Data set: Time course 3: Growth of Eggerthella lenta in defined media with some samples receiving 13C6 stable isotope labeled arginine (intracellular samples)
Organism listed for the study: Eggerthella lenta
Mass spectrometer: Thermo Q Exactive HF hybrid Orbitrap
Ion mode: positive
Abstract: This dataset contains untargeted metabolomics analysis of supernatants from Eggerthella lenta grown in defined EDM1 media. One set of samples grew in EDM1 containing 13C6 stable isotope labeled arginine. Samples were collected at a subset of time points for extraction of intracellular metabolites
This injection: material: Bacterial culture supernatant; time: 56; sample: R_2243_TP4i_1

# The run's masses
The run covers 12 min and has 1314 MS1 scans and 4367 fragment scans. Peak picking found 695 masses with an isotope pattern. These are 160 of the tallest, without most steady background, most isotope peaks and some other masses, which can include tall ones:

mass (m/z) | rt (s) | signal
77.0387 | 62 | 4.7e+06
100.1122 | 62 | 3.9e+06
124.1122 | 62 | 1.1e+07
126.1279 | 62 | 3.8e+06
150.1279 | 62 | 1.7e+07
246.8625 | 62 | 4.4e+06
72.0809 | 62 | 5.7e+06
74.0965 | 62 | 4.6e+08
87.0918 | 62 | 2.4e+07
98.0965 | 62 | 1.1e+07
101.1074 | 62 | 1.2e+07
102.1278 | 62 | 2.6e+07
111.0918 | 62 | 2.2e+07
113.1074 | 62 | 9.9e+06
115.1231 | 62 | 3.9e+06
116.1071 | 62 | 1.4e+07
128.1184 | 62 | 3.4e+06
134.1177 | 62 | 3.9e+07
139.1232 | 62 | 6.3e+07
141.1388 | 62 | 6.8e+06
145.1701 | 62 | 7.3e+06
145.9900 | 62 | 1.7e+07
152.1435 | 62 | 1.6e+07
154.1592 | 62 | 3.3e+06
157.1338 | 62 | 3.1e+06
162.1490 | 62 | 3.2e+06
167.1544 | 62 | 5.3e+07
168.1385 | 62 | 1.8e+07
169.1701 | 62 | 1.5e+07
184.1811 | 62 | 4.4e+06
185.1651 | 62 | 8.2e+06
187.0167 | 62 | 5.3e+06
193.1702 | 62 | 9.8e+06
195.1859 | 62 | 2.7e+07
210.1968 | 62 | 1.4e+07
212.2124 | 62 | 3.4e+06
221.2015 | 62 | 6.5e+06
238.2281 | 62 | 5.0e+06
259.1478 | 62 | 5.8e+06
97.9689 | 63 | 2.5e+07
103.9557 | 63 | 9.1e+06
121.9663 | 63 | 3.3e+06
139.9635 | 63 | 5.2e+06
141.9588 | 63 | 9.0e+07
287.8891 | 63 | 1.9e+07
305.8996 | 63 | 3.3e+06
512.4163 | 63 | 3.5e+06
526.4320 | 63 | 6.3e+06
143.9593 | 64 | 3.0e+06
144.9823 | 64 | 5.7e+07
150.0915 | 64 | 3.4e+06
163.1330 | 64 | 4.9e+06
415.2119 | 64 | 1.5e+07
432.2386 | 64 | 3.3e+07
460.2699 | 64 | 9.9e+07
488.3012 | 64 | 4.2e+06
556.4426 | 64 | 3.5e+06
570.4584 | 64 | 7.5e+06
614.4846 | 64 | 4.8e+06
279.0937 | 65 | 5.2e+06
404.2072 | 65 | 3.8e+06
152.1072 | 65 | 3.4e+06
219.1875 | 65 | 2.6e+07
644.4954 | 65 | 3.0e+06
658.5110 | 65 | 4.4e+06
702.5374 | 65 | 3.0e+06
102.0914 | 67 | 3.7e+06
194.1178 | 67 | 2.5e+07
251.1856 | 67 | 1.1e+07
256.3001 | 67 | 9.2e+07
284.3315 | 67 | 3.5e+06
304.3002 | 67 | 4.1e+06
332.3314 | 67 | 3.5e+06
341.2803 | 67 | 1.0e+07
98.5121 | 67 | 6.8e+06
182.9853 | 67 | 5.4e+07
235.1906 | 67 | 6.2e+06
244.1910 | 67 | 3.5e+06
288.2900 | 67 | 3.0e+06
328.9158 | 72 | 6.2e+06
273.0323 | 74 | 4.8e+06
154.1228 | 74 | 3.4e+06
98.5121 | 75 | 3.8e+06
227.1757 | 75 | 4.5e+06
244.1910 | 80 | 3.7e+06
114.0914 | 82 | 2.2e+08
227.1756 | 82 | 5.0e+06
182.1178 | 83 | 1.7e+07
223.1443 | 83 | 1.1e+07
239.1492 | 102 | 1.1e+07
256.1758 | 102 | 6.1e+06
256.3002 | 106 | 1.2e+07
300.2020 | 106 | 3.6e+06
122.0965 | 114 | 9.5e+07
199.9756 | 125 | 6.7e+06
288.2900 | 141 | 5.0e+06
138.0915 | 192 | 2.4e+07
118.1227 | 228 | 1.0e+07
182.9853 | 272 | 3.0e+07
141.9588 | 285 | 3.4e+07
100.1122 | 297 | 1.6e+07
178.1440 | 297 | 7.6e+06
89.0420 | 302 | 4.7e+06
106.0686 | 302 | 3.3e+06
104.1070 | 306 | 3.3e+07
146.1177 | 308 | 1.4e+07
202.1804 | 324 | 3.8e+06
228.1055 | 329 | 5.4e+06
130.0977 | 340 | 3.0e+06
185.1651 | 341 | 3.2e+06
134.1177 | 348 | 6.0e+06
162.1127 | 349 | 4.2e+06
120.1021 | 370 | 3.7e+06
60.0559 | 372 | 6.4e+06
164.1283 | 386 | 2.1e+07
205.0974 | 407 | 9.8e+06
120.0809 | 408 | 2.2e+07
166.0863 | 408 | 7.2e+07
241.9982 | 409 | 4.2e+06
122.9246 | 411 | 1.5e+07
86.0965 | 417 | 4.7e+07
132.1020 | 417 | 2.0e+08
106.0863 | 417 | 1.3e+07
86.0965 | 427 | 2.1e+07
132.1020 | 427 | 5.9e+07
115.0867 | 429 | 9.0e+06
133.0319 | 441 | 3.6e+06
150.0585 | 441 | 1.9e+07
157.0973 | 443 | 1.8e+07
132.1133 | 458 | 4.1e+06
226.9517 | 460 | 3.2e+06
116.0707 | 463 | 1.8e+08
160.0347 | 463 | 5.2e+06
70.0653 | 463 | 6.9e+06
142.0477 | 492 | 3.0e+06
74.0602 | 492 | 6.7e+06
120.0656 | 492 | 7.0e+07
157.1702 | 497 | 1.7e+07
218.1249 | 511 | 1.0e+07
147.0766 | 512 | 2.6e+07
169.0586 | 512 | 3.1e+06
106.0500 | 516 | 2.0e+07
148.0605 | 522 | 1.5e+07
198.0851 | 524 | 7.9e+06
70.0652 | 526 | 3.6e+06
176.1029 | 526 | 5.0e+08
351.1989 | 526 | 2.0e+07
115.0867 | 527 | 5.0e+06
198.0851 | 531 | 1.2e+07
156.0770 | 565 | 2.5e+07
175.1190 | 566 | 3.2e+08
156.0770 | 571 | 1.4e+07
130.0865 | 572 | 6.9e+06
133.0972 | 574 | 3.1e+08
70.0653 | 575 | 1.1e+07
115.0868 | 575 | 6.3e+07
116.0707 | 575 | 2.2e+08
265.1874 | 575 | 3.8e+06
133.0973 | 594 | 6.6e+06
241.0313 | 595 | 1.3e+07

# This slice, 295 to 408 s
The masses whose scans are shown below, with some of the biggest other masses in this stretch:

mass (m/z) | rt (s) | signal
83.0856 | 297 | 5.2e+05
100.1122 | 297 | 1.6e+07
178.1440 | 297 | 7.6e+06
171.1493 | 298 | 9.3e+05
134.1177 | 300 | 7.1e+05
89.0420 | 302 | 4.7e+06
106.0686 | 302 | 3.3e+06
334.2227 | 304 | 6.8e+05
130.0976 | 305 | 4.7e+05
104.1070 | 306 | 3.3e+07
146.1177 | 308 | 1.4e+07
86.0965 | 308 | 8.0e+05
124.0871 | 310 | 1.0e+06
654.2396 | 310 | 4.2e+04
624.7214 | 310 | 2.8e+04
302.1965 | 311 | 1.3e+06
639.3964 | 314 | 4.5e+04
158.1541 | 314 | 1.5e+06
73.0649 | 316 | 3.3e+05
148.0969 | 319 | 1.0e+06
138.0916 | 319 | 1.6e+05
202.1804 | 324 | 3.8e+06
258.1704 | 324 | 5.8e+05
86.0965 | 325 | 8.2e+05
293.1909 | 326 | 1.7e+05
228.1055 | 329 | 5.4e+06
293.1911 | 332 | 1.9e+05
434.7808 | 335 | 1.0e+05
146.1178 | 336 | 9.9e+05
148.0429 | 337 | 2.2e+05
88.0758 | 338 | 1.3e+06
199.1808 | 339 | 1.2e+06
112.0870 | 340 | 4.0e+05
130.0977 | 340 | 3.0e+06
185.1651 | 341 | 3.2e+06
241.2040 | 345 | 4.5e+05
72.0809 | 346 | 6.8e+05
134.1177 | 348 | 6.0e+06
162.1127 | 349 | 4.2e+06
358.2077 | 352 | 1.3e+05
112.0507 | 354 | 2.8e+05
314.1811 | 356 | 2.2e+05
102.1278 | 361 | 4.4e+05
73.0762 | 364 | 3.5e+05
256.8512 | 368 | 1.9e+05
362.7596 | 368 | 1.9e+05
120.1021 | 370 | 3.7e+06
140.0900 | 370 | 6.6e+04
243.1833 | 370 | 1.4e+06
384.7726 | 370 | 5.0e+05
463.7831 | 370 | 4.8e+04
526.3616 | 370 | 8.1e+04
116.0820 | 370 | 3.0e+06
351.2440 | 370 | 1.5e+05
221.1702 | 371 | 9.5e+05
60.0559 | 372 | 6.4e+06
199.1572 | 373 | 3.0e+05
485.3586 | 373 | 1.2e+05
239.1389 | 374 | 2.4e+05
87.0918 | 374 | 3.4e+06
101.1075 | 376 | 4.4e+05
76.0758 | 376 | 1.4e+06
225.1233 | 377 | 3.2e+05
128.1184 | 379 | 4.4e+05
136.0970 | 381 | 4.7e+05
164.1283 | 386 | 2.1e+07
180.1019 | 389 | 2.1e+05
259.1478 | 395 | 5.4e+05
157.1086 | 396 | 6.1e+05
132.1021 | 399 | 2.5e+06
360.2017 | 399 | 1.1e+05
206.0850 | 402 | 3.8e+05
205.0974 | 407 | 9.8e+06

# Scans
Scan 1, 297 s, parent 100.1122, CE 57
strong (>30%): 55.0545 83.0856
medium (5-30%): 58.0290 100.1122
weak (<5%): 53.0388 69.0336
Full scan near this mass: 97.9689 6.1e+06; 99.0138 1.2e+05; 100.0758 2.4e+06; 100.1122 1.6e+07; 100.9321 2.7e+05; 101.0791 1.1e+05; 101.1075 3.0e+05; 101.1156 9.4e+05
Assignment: Cyclohexylamine, C6H13N, [M+H]+, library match (level 2). SMILES NC1CCCCC1.
Assigned peaks:
  55.0545 C4H7+ loss of C2H7N
  83.0856 C6H11+ loss of NH3
  100.1122 C6H14N+ (precursor)

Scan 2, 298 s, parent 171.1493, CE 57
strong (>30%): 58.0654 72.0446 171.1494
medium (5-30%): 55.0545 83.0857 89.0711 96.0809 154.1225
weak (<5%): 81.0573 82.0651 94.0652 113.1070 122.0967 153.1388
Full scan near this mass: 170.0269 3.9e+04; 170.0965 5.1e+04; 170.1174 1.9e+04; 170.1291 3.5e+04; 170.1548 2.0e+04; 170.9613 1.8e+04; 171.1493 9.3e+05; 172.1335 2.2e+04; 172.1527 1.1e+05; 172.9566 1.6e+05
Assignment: C9H19N2O+; most likely C9H18N2O as [M+H]+. No structure assigned.
Assigned peaks:
  55.0545 C4H7+
  58.0654 C3H8N+
  72.0446 C3H6NO+ loss of C6H13N
  82.0651 C5H8N+ loss of C4H11NO
  83.0857 C6H11+ loss of C3H8N2O
  89.0711 C3H9N2O+ loss of C6H10
  96.0809 C6H10N+ loss of C3H9NO
  113.1070 C6H13N2+ loss of C3H6O
  153.1388 C9H17N2+ loss of H2O
  154.1225 C9H16NO+ loss of NH3
  171.1494 C9H19N2O+ (precursor)
Structure candidates for C9H18N2O [M+H]+, most likely first:
  10% CC1(C)CC(=NO)CC(C)(C)N1
  90% none of these

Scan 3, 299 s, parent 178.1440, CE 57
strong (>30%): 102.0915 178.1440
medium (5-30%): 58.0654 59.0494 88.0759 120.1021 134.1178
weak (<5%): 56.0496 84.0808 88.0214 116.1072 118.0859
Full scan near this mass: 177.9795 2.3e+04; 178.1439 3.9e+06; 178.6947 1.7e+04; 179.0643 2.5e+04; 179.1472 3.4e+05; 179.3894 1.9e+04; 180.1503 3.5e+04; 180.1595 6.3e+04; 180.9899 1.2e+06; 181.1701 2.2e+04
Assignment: Ion formula C8H20NO3+; adduct and structure open.
Assigned peaks:
  58.0654 C3H8N+
  59.0494 C3H7O+
  88.0759 C4H10NO+ loss of C4H10O2
  102.0915 C5H12NO+ loss of C3H8O2
  120.1021 C5H14NO2+ loss of C3H6O
  134.1178 C6H16NO2+ loss of C2H4O
  178.1440 C8H20NO3+ (precursor)

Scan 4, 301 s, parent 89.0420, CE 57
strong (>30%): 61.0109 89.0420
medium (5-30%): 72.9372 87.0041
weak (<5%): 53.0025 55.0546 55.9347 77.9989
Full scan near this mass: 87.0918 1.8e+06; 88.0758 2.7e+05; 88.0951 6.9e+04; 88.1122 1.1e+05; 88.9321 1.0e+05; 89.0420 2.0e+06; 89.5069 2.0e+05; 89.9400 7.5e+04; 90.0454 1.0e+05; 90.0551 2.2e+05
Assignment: Ion formula C4H9S+; adduct and structure open. This ion alone may not settle the call.
Assigned peaks:
  61.0109 C2H5S+ loss of C2H4
  89.0420 C4H9S+ (precursor)

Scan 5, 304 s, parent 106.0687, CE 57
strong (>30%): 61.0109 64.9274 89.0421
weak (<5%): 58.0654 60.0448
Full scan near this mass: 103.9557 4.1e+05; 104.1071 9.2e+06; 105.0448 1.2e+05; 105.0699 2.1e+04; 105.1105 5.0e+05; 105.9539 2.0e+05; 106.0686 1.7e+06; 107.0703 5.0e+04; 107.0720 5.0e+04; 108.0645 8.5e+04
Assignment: Ion formula C4H12NS+; adduct and structure open. Likely class: Thioethers.
Assigned peaks:
  58.0654 C3H8N+ loss of CH4S
  61.0109 C2H5S+ loss of C2H7N
  89.0421 C4H9S+ loss of NH3

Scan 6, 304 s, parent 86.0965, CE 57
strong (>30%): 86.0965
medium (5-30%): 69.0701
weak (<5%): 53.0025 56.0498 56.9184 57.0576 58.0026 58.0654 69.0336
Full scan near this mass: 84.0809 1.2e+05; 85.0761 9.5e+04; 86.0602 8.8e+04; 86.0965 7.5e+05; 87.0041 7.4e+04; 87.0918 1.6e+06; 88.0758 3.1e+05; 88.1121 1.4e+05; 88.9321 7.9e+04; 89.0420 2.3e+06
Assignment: Ion formula C5H12N+; adduct and structure open.
Assigned peaks:
  56.0498 C3H6N+ loss of C2H6
  58.0654 C3H8N+ loss of C2H4
  69.0701 C5H9+ loss of NH3
  86.0965 C5H12N+ (precursor)

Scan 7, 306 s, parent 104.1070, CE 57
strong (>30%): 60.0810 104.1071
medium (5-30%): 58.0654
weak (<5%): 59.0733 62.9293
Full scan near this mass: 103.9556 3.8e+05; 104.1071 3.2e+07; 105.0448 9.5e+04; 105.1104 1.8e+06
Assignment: C5H14NO, seen as [M]+; assigned to Choline, C[N+](C)(C)CCO. Likely class: Organonitrogen compounds.
Assigned peaks:
  58.0654 C3H8N+ dimethyliminium
  60.0810 C3H10N+ protonated trimethylamine
  104.1071 C5H14NO+ (precursor)
Structure candidates for C5H14NO [M]+, most likely first:
  93% Choline, C[N+](C)(C)CCO
  7% none of these

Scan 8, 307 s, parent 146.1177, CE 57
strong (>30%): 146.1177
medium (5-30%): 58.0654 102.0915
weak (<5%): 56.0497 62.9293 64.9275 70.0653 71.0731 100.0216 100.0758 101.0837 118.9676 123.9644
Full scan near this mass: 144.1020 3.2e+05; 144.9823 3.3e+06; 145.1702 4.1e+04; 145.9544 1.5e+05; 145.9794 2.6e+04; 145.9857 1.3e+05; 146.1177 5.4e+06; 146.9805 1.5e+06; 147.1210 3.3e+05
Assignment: Ion formula C7H16NO2+; adduct and structure open.
Assigned peaks:
  58.0654 C3H8N+ loss of C4H8O2
  100.0758 C5H10NO+ loss of C2H6O
  102.0915 C5H12NO+ loss of C2H4O
  146.1177 C7H16NO2+ (precursor)

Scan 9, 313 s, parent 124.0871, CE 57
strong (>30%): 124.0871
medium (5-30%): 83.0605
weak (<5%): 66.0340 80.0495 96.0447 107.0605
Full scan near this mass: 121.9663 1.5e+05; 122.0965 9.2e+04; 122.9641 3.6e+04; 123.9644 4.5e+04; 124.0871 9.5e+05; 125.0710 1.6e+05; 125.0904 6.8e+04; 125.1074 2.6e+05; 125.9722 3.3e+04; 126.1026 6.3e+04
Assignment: Ion formula C6H10N3+; adduct and structure open.
Assigned peaks:
  66.0340 C4H4N+ loss of C2H6N2
  80.0495 C5H6N+ loss of CH4N2
  83.0605 C4H7N2+ loss of C2H3N
  107.0605 C6H7N2+ loss of NH3
  124.0871 C6H10N3+ (precursor)

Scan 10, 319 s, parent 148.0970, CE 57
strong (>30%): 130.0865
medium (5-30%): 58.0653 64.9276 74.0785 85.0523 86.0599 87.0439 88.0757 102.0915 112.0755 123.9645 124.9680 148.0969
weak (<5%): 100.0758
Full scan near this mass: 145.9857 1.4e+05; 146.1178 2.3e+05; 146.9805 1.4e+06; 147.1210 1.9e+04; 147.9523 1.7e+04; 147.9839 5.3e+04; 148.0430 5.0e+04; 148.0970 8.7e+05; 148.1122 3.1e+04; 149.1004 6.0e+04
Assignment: Ion formula C6H14NO3+; adduct and structure open.
Assigned peaks:
  58.0653 C3H8N+ loss of C3H6O3
  86.0599 C4H8NO+ loss of C2H6O2
  87.0439 C4H7O2+ loss of C2H7NO
  88.0757 C4H10NO+ loss of C2H4O2
  100.0758 C5H10NO+ loss of CH4O2
  102.0915 C5H12NO+ loss of CH2O2
  112.0755 C6H10NO+ loss of 2 H2O
  130.0865 C6H12NO2+ loss of H2O
  148.0969 C6H14NO3+ (precursor)

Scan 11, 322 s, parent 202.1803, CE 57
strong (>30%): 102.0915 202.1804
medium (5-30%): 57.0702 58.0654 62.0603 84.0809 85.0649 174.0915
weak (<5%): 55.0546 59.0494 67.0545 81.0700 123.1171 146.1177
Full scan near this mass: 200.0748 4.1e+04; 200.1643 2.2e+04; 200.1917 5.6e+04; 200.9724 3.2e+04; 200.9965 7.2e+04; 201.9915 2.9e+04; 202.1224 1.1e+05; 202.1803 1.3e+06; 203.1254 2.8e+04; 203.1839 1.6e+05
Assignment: 4-Hydroxy-1-(2-hydroxyethyl)-2,2,6,6-tetramethylpiperidine, C11H23NO2, [M+H]+, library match (level 2). SMILES CC1(C)CC(O)CC(C)(C)N1CCO.
Assigned peaks:
  55.0546 C4H7+
  57.0702 C4H9+
  58.0654 C3H8N+
  59.0494 C3H7O+
  62.0603 C2H8NO+
  67.0545 C5H7+
  81.0700 C6H9+
  84.0809 C5H10N+ tetrahydropyridinium (piperidine type)
  85.0649 C5H9O+
  102.0915 C5H12NO+
  123.1171 C9H15+
  146.1177 C7H16NO2+ loss of C4H8
  202.1804 C11H24NO2+ (precursor)

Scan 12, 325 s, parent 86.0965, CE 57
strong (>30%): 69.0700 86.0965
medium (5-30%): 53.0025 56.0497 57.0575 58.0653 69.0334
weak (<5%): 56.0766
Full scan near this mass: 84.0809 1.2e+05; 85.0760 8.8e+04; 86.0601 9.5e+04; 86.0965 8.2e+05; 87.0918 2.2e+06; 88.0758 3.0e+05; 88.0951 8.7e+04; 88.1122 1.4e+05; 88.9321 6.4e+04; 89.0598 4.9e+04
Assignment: Ion formula C5H12N+; adduct and structure open.
Assigned peaks:
  56.0497 C3H6N+ loss of C2H6
  58.0653 C3H8N+ loss of C2H4
  69.0700 C5H9+ loss of NH3
  86.0965 C5H12N+ (precursor)

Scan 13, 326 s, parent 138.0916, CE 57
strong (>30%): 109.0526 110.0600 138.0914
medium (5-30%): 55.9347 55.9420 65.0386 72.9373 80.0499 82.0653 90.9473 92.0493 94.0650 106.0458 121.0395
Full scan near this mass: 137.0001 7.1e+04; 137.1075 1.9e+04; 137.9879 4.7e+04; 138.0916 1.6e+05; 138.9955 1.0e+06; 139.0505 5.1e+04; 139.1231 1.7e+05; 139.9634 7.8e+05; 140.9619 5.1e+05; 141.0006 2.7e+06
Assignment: C8H12NO+; most likely C8H11NO as [M+H]+. No structure assigned.
Assigned peaks:
  65.0386 C5H5+ loss of C3H7NO
  80.0499 C5H6N+ loss of C3H6O
  82.0653 C5H8N+ loss of C3H4O
  92.0493 C6H6N+ loss of C2H6O
  94.0650 C6H8N+ loss of C2H4O
  109.0526 C6H7NO+•
  110.0600 C6H8NO+ loss of C2H4
  138.0914 C8H12NO+ (precursor)

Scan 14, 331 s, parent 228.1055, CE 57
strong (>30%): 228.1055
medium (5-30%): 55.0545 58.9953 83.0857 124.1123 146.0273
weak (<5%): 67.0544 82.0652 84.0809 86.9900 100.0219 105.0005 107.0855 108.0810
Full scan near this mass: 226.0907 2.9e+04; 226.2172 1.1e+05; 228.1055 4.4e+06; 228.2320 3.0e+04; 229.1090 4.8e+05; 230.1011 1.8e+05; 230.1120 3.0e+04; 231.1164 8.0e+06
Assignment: C11H18NO2S+; most likely C11H17NO2S as [M+H]+. No structure assigned.
Assigned peaks:
  55.0545 C4H7+
  58.9953 C2H3S+
  67.0544 C5H7+
  82.0652 C5H8N+
  83.0857 C6H11+
  84.0809 C5H10N+
  86.9900 C3H3OS+
  100.0219 C4H6NS+
  105.0005 C3H5O2S+
  107.0855 C8H11+
  108.0810 C7H10N+
  124.1123 C8H14N+
  146.0273 C5H8NO2S+ loss of C6H10
  228.1055 C11H18NO2S+ (precursor)

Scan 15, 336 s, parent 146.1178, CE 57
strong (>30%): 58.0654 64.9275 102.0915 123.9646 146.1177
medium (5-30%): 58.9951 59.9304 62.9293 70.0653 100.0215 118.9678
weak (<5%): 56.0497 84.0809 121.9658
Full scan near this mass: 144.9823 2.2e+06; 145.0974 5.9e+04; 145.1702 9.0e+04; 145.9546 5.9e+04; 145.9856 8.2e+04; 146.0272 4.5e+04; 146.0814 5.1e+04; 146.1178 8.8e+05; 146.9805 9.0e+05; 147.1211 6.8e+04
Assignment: Tentatively 2-(4-methylmorpholin-4-ium-4-yl)ethanol, C[N+]1(CCO)CCOCC1 (C7H16NO2, [M]+).
Assigned peaks:
  56.0497 C3H6N+ loss of C4H10O2
  58.0654 C3H8N+ loss of C4H8O2
  70.0653 C4H8N+ loss of C3H8O2
  102.0915 C5H12NO+ loss of C2H4O
  146.1177 C7H16NO2+ (precursor)
Structure candidates for C7H16NO2 [M]+, most likely first:
  68% 2-(4-methylmorpholin-4-ium-4-yl)ethanol, C[N+]1(CCO)CCOCC1
  32% none of these

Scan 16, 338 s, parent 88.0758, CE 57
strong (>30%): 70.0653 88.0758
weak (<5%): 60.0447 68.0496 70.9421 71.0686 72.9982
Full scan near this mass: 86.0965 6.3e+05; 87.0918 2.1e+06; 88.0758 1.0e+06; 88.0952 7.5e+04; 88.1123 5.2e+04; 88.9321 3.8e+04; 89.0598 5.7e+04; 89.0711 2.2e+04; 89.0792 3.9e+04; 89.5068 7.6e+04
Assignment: C4H10NO+; most likely C4H9NO as [M+H]+. No structure assigned.
Assigned peaks:
  60.0447 C2H6NO+ loss of C2H4
  70.0653 C4H8N+ loss of H2O
  88.0758 C4H10NO+ (precursor)
Structure candidates for C4H9NO [M+H]+, most likely first:
  13% 4-Aminobutanal, NCCCC=O
  87% none of these

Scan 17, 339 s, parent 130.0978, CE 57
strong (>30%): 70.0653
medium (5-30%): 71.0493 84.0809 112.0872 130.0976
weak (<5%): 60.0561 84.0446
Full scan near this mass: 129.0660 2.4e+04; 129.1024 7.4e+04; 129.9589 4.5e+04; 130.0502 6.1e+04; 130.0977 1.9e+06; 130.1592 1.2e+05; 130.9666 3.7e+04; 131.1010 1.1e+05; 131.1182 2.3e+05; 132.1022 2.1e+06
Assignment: C5H12N3O+; most likely C5H11N3O as [M+H]+. No structure assigned.
Assigned peaks:
  70.0653 C4H8N+ loss of CH4N2O
  71.0493 C4H7O+ loss of CH5N3
  84.0446 C4H6NO+ loss of CH6N2
  112.0872 C5H10N3+ loss of H2O
  130.0976 C5H12N3O+ (precursor)
Structure candidates for C5H11N3O [M+H]+, most likely first:
  26% 4-guanidinobutanal, N=C(N)NCCCC=O
  15% 2-hydroxypyrrolidine-1-carboximidamide, N=C(N)N1CCCC1O
  59% none of these

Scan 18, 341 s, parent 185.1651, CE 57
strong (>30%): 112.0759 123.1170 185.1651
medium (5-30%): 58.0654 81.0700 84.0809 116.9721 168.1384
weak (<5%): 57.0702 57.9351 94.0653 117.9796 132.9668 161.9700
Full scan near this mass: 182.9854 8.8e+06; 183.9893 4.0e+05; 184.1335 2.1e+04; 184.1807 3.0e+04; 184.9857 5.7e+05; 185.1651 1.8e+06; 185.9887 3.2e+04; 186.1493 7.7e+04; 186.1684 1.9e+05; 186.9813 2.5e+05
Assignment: Ion formula C10H21N2O+; adduct and structure open.
Assigned peaks:
  57.0702 C4H9+
  58.0654 C3H8N+
  81.0700 C6H9+
  84.0809 C5H10N+
  94.0653 C6H8N+
  112.0759 C6H10NO+ loss of C4H11N
  123.1170 C9H15+ loss of CH6N2O
  168.1384 C10H18NO+ loss of NH3
  185.1651 C10H21N2O+ (precursor)

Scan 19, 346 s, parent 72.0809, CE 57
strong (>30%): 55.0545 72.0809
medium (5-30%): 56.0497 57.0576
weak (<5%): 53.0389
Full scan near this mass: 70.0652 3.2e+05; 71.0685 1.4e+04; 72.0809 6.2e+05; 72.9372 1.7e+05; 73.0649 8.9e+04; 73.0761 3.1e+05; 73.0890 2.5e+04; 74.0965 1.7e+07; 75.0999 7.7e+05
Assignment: C4H10N+; most likely C4H9N as [M+H]+. No structure assigned.
Assigned peaks:
  55.0545 C4H7+ loss of NH3
  56.0497 C3H6N+ loss of CH4
  72.0809 C4H10N+ (precursor)
Structure candidates, most likely first:
  42% Pyrrolidine, C1CCNC1 as [M+H]+
  5% 1-amino-2-methylpropan-2-ol, CC(C)(O)CN as [M+H-H2O]+
  53% none of these

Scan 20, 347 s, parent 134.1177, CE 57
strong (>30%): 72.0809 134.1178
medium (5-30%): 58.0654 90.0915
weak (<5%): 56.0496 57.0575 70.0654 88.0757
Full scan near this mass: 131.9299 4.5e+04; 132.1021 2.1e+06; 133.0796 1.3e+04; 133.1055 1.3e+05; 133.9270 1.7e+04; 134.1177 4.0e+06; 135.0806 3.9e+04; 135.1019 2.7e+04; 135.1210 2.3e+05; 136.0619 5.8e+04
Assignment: Ion formula C6H16NO2+; adduct and structure open.
Assigned peaks:
  58.0654 C3H8N+ loss of C3H8O2
  70.0654 C4H8N+
  72.0809 C4H10N+ loss of C2H6O2
  88.0757 C4H10NO+ loss of C2H6O
  90.0915 C4H12NO+ loss of C2H4O
  134.1178 C6H16NO2+ (precursor)

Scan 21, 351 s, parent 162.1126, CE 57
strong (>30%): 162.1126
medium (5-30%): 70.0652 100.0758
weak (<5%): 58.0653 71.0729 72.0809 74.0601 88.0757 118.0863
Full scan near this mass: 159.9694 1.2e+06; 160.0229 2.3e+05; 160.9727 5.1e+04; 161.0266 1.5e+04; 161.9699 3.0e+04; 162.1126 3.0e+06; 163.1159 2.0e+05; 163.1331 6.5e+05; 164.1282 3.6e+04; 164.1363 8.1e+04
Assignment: Ion formula C7H16NO3+; adduct and structure open.
Assigned peaks:
  58.0653 C3H8N+
  70.0652 C4H8N+ loss of C3H8O3
  72.0809 C4H10N+ loss of C3H6O3
  100.0758 C5H10NO+ loss of C2H6O2
  118.0863 C5H12NO2+ loss of C2H4O
  162.1126 C7H16NO3+ (precursor)

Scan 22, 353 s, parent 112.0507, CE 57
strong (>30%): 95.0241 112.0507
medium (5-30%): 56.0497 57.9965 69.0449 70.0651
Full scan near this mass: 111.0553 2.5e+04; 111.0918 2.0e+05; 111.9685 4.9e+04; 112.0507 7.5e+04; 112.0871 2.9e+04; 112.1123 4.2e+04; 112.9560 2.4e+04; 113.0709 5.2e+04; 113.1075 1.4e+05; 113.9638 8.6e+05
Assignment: C4H6N3O+; most likely C4H5N3O as [M+H]+. No structure assigned.
Assigned peaks:
  56.0497 C3H6N+ loss of CN2O
  69.0449 C3H5N2+ loss of HNCO
  95.0241 C4H3N2O+ loss of NH3
  112.0507 C4H6N3O+ (precursor)
Structure candidates for C4H5N3O [M+H]+, most likely first:
  41% Cytosine, N=c1ccnc(O)[nH]1
  4% Imexon, NC1=NC(=O)N2CC12
  55% none of these

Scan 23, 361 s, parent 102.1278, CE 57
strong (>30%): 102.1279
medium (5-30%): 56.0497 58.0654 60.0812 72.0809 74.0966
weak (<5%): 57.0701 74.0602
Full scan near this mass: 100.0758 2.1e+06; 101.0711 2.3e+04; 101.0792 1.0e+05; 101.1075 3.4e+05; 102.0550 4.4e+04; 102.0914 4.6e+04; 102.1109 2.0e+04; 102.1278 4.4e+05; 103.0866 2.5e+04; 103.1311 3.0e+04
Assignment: Ion formula C6H16N+; adduct and structure open.
Assigned peaks:
  57.0701 C4H9+ loss of C2H7N
  58.0654 C3H8N+ loss of C3H8
  60.0812 C3H10N+ loss of C3H6
  72.0809 C4H10N+ loss of C2H6
  74.0966 C4H12N+ loss of C2H4
  102.1279 C6H16N+ (precursor)

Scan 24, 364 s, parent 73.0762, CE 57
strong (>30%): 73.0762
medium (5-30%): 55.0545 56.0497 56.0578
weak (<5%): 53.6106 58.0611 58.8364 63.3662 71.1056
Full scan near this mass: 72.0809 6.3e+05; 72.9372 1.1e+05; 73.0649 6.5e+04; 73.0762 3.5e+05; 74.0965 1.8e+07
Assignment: C3H9N2+; most likely C3H8N2 as [M+H]+. No structure assigned.

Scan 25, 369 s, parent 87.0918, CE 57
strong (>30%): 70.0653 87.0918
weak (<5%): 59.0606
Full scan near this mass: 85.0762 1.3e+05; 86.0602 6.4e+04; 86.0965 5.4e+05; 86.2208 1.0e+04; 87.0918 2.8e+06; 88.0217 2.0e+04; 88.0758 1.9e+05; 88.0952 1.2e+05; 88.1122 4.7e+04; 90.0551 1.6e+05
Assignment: C4H11N2+; most likely C4H10N2 as [M+H]+. No structure assigned.
Assigned peaks:
  59.0606 C2H7N2+ loss of C2H4
  70.0653 C4H8N+ loss of NH3
  87.0918 C4H11N2+ (precursor)
Structure candidates for C4H10N2 [M+H]+, most likely first:
  35% Piperazine, C1CNCCN1
  20% pyrrolidin-3-amine, NC1CCNC1
  45% none of these

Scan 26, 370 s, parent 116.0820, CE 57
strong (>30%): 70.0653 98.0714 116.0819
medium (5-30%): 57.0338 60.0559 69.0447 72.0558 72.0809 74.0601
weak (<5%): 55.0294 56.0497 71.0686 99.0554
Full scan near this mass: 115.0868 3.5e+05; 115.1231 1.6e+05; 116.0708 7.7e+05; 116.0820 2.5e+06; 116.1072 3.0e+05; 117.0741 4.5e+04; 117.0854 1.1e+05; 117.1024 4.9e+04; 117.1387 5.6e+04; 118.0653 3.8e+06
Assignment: C4H10N3O+; most likely C4H9N3O as [M+H]+. No structure assigned.
Assigned peaks:
  56.0497 C3H6N+ loss of CH4N2O
  57.0338 C3H5O+ loss of CH5N3
  69.0447 C3H5N2+ loss of CH5NO
  74.0601 C3H8NO+ loss of CH2N2
  98.0714 C4H8N3+ loss of H2O
  116.0819 C4H10N3O+ (precursor)
Structure candidates for C4H9N3O [M+H]+, most likely first:
  34% 2-amino-1,4,5,6-tetrahydropyrimidin-6-ol, NC1=NCCC(O)N1
  4% 2-(3-oxopropyl)guanidine, NC(N)=NCCC=O
  62% none of these

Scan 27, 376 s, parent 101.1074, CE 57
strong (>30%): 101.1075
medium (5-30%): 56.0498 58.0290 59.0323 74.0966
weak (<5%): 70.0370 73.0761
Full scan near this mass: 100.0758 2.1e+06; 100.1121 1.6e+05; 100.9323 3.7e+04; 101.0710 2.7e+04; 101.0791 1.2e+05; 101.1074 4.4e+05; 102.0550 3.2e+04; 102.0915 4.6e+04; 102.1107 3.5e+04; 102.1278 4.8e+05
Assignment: C5H13N2+; most likely C5H12N2 as [M+H]+. No structure assigned. Likely class: Organonitrogen compounds.
Assigned peaks:
  56.0498 C3H6N+ loss of C2H7N
  73.0761 C3H9N2+ loss of C2H4
  74.0966 C4H12N+ loss of HCN
  101.1075 C5H13N2+ (precursor)
Structure candidates for C5H12N2 [M+H]+, most likely first:
  10% N,N-diethylmethanimidamide, CCN(C=N)CC
  90% none of these

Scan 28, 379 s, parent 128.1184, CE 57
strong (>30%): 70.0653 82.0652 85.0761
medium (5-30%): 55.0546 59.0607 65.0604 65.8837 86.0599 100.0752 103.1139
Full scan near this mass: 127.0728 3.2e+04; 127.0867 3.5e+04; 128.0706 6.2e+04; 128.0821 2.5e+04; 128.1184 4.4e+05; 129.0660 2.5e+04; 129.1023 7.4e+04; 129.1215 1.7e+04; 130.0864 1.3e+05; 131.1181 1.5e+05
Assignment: Ion formula C6H14N3+; adduct and structure open.
Assigned peaks:
  55.0546 C4H7+ loss of C2H7N3
  59.0607 C2H7N2+ loss of C4H7N
  70.0653 C4H8N+ loss of C2H6N2
  82.0652 C5H8N+ loss of CH6N2
  85.0761 C4H9N2+ loss of C2H5N

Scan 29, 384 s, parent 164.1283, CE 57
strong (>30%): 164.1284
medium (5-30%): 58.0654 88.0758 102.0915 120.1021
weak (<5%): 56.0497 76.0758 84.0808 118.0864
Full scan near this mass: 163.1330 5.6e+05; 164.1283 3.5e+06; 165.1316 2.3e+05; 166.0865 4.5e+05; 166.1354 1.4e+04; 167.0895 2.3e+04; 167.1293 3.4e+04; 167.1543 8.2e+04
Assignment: Ion formula C7H18NO3+; adduct and structure open.
Assigned peaks:
  56.0497 C3H6N+
  58.0654 C3H8N+
  88.0758 C4H10NO+ loss of C3H8O2
  102.0915 C5H12NO+ loss of C2H6O2
  120.1021 C5H14NO2+ loss of C2H4O
  164.1284 C7H18NO3+ (precursor)

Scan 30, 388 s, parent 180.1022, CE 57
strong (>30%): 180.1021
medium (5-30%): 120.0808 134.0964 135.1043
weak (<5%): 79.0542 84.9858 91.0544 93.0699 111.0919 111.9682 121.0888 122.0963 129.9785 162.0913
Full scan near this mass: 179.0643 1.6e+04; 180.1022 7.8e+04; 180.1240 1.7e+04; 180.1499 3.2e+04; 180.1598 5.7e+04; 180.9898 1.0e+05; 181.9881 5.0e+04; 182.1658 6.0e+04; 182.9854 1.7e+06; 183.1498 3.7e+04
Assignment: Ion formula C10H14NO2+; adduct and structure open.
Assigned peaks:
  79.0542 C6H7+
  91.0544 C7H7+ loss of C3H7NO2
  93.0699 C7H9+ loss of C3H5NO2
  120.0808 C8H10N+ loss of C2H4O2
  121.0888 C8H11N+•
  122.0963 C8H12N+ loss of C2H2O2
  134.0964 C9H12N+ loss of CH2O2
  135.1043 C9H13N+•
  162.0913 C10H12NO+ loss of H2O
  180.1021 C10H14NO2+ (precursor)

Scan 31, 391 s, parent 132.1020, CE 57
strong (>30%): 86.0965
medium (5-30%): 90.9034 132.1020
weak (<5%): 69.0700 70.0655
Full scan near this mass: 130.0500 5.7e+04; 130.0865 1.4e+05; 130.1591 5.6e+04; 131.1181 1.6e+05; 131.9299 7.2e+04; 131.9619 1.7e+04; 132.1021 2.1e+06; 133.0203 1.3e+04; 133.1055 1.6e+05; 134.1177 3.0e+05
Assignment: Ion formula C6H14NO2+; adduct and structure open. Likely class: Carboxylic acids and derivatives.
Assigned peaks:
  69.0700 C5H9+ loss of CH5NO2
  86.0965 C5H12N+ loss of CH2O2
  132.1020 C6H14NO2+ (precursor)

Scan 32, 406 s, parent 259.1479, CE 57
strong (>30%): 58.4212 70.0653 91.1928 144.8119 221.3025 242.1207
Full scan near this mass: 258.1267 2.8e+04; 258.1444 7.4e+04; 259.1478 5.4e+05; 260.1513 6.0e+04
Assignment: Ion formula probably C12H23N2O2S+. Some main peaks are unassigned, so the spectrum may be mixed.

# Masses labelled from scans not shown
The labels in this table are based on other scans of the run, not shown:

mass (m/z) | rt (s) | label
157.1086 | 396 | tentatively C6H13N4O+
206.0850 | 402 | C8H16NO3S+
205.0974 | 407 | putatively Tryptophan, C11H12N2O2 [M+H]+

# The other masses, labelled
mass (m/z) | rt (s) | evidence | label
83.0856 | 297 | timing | probably [M+H-NH3]+ of the molecule that gives 100.1122 (putatively Cyclohexylamine), usually a lab contaminant
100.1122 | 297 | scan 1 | putatively Cyclohexylamine, C6H13N [M+H]+, usually a lab contaminant
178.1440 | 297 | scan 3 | C8H20NO3+
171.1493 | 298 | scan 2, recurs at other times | probably C9H18N2O [M+H]+ (perhaps background, or a peak's tail)
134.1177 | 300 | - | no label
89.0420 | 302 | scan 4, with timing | C4H9S+, probably an in-source fragment of the molecule that gives 106.0686 (C4H12NS+)
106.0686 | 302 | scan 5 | C4H12NS+
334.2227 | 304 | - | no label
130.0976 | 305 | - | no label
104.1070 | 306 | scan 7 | Choline, C5H14NO [M]+
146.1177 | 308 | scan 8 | C7H16NO2+
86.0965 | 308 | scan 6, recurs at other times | C5H12N+ (perhaps background, or a peak's tail)
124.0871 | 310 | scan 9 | C6H10N3+
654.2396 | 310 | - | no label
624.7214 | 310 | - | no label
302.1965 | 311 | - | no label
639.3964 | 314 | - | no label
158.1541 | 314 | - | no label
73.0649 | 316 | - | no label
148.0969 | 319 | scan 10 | C6H14NO3+
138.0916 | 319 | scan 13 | probably C8H11NO [M+H]+
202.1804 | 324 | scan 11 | putatively 4-Hydroxy-1-(2-hydroxyethyl)-2,2,6,6-tetramethylpiperidine, C11H23NO2 [M+H]+, usually a lab contaminant
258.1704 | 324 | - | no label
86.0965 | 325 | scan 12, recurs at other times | C5H12N+ (perhaps background, or a peak's tail)
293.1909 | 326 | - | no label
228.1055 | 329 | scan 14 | probably C11H17NO2S [M+H]+
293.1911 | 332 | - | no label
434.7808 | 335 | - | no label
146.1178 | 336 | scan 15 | tentatively 2-(4-methylmorpholin-4-ium-4-yl)ethanol, C7H16NO2 [M]+
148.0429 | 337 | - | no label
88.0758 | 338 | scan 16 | probably C4H9NO [M+H]+
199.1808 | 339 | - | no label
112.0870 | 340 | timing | probably [M+H-H2O]+ of the molecule that gives 130.0977 (C5H11N3O)
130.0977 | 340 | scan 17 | probably C5H11N3O [M+H]+
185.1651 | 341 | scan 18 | C10H21N2O+
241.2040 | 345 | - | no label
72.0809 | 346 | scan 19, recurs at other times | probably C4H9N [M+H]+ (perhaps background, or a peak's tail)
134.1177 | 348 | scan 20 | C6H16NO2+
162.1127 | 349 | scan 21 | C7H16NO3+
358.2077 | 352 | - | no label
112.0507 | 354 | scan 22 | probably C4H5N3O [M+H]+
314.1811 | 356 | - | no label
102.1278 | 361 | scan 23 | C6H16N+
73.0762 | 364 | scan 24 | probably C3H8N2 [M+H]+
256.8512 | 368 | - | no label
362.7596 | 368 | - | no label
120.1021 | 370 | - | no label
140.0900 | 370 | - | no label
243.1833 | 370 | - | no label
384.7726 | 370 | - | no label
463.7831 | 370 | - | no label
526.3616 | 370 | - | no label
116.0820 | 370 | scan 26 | probably C4H9N3O [M+H]+
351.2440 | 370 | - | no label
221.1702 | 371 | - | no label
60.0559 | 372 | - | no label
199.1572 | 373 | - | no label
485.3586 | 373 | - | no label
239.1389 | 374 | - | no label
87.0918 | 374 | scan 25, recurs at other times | probably C4H10N2 [M+H]+ (perhaps background, or a peak's tail)
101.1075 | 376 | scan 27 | probably C5H12N2 [M+H]+
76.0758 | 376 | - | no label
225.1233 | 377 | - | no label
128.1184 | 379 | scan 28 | C6H14N3+
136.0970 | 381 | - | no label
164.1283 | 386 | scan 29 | C7H18NO3+
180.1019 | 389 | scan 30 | C10H14NO2+
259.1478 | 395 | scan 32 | tentatively C12H23N2O2S+ (the spectrum may be mixed)
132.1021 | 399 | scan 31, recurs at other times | C6H14NO2+ (perhaps background, or a peak's tail)
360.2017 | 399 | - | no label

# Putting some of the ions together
- At 297 s, 2 masses probably come from one molecule, putatively Cyclohexylamine (C6H13N), usually a lab contaminant: 100.1122 [M+H]+ and 83.0856 [M+H-NH3]+.
- At 340 s, 2 masses probably come from one molecule, C5H11N3O: 130.0977 [M+H]+ and 112.0870 [M+H-H2O]+.